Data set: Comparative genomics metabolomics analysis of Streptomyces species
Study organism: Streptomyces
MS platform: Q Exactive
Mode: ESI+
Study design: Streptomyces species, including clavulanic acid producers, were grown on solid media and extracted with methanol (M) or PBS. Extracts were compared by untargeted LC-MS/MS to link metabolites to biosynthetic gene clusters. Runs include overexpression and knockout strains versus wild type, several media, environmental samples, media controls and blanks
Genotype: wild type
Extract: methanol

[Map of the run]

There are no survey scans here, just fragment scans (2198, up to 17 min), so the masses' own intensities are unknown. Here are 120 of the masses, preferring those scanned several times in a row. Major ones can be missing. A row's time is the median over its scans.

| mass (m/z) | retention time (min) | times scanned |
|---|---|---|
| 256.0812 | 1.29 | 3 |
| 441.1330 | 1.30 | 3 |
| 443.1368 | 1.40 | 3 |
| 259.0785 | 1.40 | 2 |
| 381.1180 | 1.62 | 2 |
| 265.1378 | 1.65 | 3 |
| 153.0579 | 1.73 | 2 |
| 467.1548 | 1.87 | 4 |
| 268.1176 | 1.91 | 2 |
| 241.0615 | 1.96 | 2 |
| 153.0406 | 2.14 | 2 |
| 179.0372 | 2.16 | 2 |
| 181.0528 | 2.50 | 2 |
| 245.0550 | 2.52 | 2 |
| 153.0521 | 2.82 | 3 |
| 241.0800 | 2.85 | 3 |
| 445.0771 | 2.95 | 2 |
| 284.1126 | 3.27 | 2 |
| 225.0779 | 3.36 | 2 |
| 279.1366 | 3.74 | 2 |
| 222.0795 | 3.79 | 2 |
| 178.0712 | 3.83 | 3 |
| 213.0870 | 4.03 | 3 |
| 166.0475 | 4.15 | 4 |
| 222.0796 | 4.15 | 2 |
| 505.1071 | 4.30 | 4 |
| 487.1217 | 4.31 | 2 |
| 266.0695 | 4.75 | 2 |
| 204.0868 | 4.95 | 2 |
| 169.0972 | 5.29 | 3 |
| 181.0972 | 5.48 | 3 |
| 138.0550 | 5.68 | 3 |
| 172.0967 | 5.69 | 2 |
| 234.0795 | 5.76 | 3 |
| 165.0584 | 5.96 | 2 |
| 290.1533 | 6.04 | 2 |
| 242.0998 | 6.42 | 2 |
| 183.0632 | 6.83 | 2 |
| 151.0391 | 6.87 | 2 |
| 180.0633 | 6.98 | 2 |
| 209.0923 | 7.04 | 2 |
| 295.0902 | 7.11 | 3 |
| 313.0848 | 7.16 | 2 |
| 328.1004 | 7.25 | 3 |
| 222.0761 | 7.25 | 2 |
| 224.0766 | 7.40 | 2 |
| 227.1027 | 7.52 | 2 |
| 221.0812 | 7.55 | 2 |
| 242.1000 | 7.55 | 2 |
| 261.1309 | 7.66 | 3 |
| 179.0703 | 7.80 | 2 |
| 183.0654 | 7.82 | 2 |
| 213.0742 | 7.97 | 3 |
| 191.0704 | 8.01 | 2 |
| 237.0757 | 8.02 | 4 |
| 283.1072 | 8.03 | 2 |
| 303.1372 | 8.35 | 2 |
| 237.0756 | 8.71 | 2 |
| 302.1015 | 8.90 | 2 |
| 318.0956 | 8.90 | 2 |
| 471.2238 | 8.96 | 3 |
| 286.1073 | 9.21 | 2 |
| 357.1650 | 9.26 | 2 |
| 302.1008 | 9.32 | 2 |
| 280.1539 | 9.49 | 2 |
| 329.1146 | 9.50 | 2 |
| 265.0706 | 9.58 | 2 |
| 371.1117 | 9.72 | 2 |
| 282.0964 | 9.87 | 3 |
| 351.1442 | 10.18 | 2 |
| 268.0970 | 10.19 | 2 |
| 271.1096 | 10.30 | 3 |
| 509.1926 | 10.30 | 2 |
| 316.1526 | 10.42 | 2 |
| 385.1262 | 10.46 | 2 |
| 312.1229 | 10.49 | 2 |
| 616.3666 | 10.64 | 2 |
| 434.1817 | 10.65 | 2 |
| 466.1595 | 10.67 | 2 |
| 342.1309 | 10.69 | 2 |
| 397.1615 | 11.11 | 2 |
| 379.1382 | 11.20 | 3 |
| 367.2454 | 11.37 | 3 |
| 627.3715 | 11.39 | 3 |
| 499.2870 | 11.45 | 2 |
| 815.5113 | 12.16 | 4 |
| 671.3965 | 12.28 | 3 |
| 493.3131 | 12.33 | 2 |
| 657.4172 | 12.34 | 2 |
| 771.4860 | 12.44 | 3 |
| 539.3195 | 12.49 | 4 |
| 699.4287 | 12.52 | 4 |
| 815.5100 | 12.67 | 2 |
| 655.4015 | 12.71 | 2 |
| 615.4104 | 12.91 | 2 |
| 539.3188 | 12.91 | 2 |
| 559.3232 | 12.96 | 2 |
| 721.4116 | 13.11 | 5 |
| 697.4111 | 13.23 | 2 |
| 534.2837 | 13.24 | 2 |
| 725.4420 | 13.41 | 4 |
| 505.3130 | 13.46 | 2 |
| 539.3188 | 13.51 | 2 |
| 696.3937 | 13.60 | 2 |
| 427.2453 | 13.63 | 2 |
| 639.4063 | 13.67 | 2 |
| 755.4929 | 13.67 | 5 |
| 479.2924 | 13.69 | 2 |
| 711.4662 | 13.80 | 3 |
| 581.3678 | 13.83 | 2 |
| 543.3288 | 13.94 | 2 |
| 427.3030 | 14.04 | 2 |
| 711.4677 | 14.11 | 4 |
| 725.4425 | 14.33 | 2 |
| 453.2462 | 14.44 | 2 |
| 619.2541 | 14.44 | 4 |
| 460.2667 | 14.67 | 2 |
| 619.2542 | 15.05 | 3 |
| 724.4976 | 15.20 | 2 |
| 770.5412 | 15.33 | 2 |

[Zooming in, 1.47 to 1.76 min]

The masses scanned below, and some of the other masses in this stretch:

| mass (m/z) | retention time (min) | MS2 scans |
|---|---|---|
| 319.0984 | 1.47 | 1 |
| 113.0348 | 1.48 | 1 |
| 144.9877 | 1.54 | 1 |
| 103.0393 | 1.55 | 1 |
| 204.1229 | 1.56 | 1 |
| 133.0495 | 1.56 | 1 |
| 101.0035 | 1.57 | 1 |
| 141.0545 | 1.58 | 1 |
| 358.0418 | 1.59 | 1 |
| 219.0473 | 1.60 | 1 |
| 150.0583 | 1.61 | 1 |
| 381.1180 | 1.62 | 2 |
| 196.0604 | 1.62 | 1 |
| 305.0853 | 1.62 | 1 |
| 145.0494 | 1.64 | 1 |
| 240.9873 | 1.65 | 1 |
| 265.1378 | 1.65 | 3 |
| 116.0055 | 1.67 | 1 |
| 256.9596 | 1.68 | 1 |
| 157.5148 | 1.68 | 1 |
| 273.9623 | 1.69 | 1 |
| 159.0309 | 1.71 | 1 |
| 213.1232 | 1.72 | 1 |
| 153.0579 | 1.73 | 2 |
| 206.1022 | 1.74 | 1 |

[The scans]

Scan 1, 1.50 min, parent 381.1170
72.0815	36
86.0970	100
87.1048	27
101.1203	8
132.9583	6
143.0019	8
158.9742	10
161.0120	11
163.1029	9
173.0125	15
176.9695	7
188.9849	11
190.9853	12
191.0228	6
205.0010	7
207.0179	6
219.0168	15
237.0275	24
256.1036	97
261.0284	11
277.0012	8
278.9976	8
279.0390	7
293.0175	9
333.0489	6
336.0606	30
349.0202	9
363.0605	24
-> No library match. Tentative formulas, best first: C12H22N4O8P+ 0.15. Precursor loses C2H7N to 336.0606. Low-mass fragments fit 86.0970 C5H12N+, 72.0815 C4H10N+.

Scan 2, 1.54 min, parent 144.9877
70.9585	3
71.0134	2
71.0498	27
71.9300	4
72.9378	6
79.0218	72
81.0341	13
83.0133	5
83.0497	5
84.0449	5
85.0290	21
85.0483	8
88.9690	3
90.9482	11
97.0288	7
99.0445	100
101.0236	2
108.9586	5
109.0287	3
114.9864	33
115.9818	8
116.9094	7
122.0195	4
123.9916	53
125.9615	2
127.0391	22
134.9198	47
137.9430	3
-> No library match. Formula: undetermined.

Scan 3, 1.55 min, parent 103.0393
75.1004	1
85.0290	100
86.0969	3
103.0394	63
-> Ion C4H7O3+, likely [M+H]+ of C4H6O3; structure open. Estimated probability 0.76.
Annotated peaks:
- 85.0290 = C4H5O2+ loss of H2O
- 103.0394 = C4H7O3+ (precursor)
Ranked candidates for C4H6O3 [M+H]+:
- Acetoacetic acid, CC(=O)CC(=O)O 0.14
- other 0.86

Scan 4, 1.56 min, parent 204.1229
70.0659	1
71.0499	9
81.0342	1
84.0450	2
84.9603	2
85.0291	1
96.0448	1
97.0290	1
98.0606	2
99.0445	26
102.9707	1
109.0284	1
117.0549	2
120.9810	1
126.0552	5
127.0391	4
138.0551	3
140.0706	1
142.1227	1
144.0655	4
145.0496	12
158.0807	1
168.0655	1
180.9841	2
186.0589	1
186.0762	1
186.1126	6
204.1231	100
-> Composition C9H18NO4+; not identified further. Estimated probability 1.00.
Annotated peaks:
- 71.0499 = C4H7O+
- 84.0450 = C4H6NO+
- 85.0291 = C4H5O2+
- 97.0290 = C5H5O2+
- 98.0606 = C5H8NO+
- 99.0445 = C5H7O2+
- 117.0549 = C5H9O3+ loss of C4H9NO
- 126.0552 = C6H8NO2+
- 127.0391 = C6H7O3+
- 138.0551 = C7H8NO2+
- 144.0655 = C6H10NO3+ loss of C3H8O
- 145.0496 = C6H9O4+ loss of C3H9N
- 186.1126 = C9H16NO3+ loss of H2O
- 204.1231 = C9H18NO4+ (precursor)

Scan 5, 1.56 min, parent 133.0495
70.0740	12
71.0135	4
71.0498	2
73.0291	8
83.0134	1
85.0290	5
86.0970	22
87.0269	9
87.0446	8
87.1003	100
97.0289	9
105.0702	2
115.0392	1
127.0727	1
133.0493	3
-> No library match. Formula: undetermined. Low-mass fragments fit 87.0446 C4H7O2+, 73.0291 C3H5O2+.

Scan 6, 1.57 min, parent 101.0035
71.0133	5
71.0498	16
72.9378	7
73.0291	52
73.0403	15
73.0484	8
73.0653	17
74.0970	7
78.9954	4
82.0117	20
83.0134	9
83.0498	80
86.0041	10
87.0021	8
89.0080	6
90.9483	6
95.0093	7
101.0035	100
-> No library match. Formula: undetermined.

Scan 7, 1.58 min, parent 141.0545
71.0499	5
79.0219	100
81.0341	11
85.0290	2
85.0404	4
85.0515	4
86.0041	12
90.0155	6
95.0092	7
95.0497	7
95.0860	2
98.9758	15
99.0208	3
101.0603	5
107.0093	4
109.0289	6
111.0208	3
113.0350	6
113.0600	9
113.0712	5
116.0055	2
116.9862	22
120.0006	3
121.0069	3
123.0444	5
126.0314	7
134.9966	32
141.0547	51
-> Ion C7H9O3+, likely [M+H]+ of C7H8O3; structure open. Much of the strong signal is not assigned to this ion.

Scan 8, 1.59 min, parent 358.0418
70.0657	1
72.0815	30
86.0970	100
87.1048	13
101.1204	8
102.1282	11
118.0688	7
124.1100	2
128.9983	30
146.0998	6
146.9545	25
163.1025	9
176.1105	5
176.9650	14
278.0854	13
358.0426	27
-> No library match. Tentative formulas, best first: C16H18Cl2NO2S+ 0.10. Precursor loses SO3 to 278.0854. Low-mass fragments fit 102.1282 C6H16N+, 86.0970 C5H12N+, 72.0815 C4H10N+.

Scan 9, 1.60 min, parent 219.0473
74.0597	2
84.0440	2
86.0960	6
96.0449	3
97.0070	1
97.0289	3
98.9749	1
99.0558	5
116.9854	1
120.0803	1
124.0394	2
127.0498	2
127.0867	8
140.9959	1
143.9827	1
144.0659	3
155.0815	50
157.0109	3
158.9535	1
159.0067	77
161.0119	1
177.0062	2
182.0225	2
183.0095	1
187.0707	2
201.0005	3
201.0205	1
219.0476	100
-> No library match. Formula: undetermined.

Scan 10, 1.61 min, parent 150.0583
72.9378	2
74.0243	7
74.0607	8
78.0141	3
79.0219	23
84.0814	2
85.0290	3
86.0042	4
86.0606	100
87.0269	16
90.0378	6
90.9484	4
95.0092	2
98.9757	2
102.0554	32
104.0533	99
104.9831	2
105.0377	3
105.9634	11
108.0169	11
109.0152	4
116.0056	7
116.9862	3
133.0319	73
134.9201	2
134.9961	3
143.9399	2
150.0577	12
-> [M+H]+ of C5H11NO2S, probably Methionine, CSCCC(N)C(=O)O. Estimated probability 0.85. Likely class: Carboxylic acids and derivatives.
Annotated peaks:
- 74.0243 = C2H4NO2+ loss of C3H8S
- 74.0607 = C3H8NO+ loss of C2H4OS
- 79.0219 = C2H7OS+ loss of C3H5NO
- 86.0606 = C4H8NO+ loss of CH4OS
- 87.0269 = C4H7S+ loss of CH5NO2
- 90.0378 = C3H8NS+ loss of C2H4O2
- 102.0554 = C4H8NO2+ loss of CH4S
- 104.0533 = C4H10NS+ loss of CH2O2
- 133.0319 = C5H9O2S+ loss of NH3
- 150.0577 = C5H12NO2S+ (precursor)
Ranked candidates for C5H11NO2S [M+H]+:
- Methionine, CSCCC(N)C(=O)O 0.85
- other 0.15

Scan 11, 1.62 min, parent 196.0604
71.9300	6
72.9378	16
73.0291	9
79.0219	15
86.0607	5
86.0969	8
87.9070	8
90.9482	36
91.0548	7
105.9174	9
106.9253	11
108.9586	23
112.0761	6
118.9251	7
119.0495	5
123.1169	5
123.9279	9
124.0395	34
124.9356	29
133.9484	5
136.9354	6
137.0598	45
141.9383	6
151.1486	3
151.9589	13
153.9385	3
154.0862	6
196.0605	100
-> Ion C9H10NO4+, likely [M+H]+ of C9H9NO4; structure open.

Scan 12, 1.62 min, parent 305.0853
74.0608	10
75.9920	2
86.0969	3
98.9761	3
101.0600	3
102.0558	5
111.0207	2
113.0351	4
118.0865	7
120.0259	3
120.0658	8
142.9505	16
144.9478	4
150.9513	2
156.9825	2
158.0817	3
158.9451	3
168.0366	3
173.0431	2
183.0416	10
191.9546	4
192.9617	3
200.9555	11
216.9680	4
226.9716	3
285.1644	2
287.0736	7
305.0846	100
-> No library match. Formula: undetermined. Precursor loses C5H8O4 to 173.0431. Low-mass fragments fit 158.0817 C7H12NO3+, 120.0658 C4H10NO3+, 118.0865 C5H12NO2+, 113.0351 C4H5N2O2+, 102.0558 C4H8NO2+, 101.0600 C5H9O2+, 86.0969 C5H12N+, 74.0608 C3H8NO+.

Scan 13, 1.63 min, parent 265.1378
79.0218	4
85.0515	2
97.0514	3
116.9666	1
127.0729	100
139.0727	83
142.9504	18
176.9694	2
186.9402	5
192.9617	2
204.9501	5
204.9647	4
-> Tentatively Nc1nc(N)nc(NCNc2nc(N)nc(N)n2)n1 or a related isomer (C7H12N12, [M+H]+). Estimated probability 0.51.
Ranked candidates for C7H12N12 [M+H]+:
- Nc1nc(N)nc(NCNc2nc(N)nc(N)n2)n1 0.41
- other 0.59

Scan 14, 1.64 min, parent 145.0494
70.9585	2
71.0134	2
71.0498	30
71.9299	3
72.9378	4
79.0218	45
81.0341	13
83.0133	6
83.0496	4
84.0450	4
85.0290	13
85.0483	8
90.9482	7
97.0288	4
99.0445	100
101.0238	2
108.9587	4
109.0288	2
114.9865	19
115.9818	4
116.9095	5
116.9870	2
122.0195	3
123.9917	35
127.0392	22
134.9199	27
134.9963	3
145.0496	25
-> Composition C6H9O4+; not identified further. Estimated probability 1.00.
Annotated peaks:
- 71.0498 = C4H7O+ loss of C2H2O3
- 81.0341 = C5H5O+ loss of CH2O2 + H2O
- 83.0133 = C4H3O2+ loss of C2H6O2
- 83.0496 = C5H7O+ loss of CH2O3
- 85.0290 = C4H5O2+ loss of C2H4O2
- 99.0445 = C5H7O2+ loss of CH2O2
- 127.0392 = C6H7O3+ loss of H2O
- 145.0496 = C6H9O4+ (precursor)

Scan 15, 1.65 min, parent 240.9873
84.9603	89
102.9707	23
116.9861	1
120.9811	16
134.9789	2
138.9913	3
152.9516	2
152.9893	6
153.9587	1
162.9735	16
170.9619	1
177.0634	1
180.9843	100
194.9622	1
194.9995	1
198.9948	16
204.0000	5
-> Likely inorganic or metal-containing ion. Estimated probability 0.80.

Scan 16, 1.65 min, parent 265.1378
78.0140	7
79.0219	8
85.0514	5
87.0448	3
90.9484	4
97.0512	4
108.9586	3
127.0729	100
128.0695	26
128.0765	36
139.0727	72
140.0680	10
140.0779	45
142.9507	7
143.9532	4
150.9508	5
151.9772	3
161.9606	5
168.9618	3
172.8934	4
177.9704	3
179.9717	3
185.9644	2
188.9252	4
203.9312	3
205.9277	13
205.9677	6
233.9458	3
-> [M+H]+ of C7H12N12; best candidate, uncertain: Nc1nc(N)nc(NCNc2nc(N)nc(N)n2)n1. Estimated probability 0.61.
Ranked candidates for C7H12N12 [M+H]+:
- Nc1nc(N)nc(NCNc2nc(N)nc(N)n2)n1 0.61
- other 0.39

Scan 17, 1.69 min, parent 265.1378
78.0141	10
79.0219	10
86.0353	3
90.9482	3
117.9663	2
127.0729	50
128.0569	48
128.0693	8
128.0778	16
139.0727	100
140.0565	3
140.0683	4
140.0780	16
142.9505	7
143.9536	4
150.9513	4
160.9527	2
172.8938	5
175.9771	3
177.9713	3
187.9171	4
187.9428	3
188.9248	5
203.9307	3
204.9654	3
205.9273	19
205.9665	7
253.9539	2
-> [M+H]+ of C7H12N12; best candidate, uncertain: Nc1nc(N)nc(NCNc2nc(N)nc(N)n2)n1. Estimated probability 0.62.
Ranked candidates for C7H12N12 [M+H]+:
- Nc1nc(N)nc(NCNc2nc(N)nc(N)n2)n1 0.62
- other 0.38

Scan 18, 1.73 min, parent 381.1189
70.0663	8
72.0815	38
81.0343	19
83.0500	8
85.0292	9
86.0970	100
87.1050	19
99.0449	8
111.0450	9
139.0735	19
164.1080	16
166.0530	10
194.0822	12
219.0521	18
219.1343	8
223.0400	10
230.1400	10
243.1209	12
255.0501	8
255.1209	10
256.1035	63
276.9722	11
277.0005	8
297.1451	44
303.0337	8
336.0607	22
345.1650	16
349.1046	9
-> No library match. Formula: undetermined. Low-mass fragments fit 164.1080 C10H14NO+, 99.0449 C5H7O2+, 86.0970 C5H12N+, 85.0292 C4H5O2+, 81.0343 C5H5O+, 72.0815 C4H10N+.

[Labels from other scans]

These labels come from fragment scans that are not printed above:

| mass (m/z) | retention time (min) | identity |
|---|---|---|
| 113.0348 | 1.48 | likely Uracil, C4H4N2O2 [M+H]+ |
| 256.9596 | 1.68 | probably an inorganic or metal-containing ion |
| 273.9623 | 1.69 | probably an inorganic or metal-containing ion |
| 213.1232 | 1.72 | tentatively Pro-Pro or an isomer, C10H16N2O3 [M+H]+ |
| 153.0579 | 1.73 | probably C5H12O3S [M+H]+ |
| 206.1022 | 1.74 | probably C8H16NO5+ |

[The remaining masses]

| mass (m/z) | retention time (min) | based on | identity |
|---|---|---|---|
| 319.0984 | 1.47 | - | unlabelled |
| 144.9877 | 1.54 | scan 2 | unlabelled |
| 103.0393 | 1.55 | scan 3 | probably C4H6O3 [M+H]+ |
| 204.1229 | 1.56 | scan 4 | C9H18NO4+ |
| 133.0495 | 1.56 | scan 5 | unlabelled |
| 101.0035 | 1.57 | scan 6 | unlabelled |
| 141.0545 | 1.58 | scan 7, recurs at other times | probably C7H8O3 [M+H]+ (the spectrum may be mixed) (perhaps background, or a peak's tail) |
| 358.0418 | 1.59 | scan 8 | unlabelled |
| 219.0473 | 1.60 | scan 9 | unlabelled |
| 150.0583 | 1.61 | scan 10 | likely Methionine, C5H11NO2S [M+H]+ |
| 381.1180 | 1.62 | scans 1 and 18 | unlabelled |
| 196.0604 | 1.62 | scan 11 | probably C9H9NO4 [M+H]+ |
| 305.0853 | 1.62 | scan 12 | unlabelled |
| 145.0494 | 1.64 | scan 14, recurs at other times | C6H9O4+ (perhaps background, or a peak's tail) |
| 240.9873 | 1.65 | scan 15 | probably an inorganic or metal-containing ion |
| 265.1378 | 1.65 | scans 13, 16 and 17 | tentatively Nc1nc(N)nc(NCNc2nc(N)nc(N)n2)n1 or an isomer, C7H12N12 [M+H]+, usually a lab contaminant |
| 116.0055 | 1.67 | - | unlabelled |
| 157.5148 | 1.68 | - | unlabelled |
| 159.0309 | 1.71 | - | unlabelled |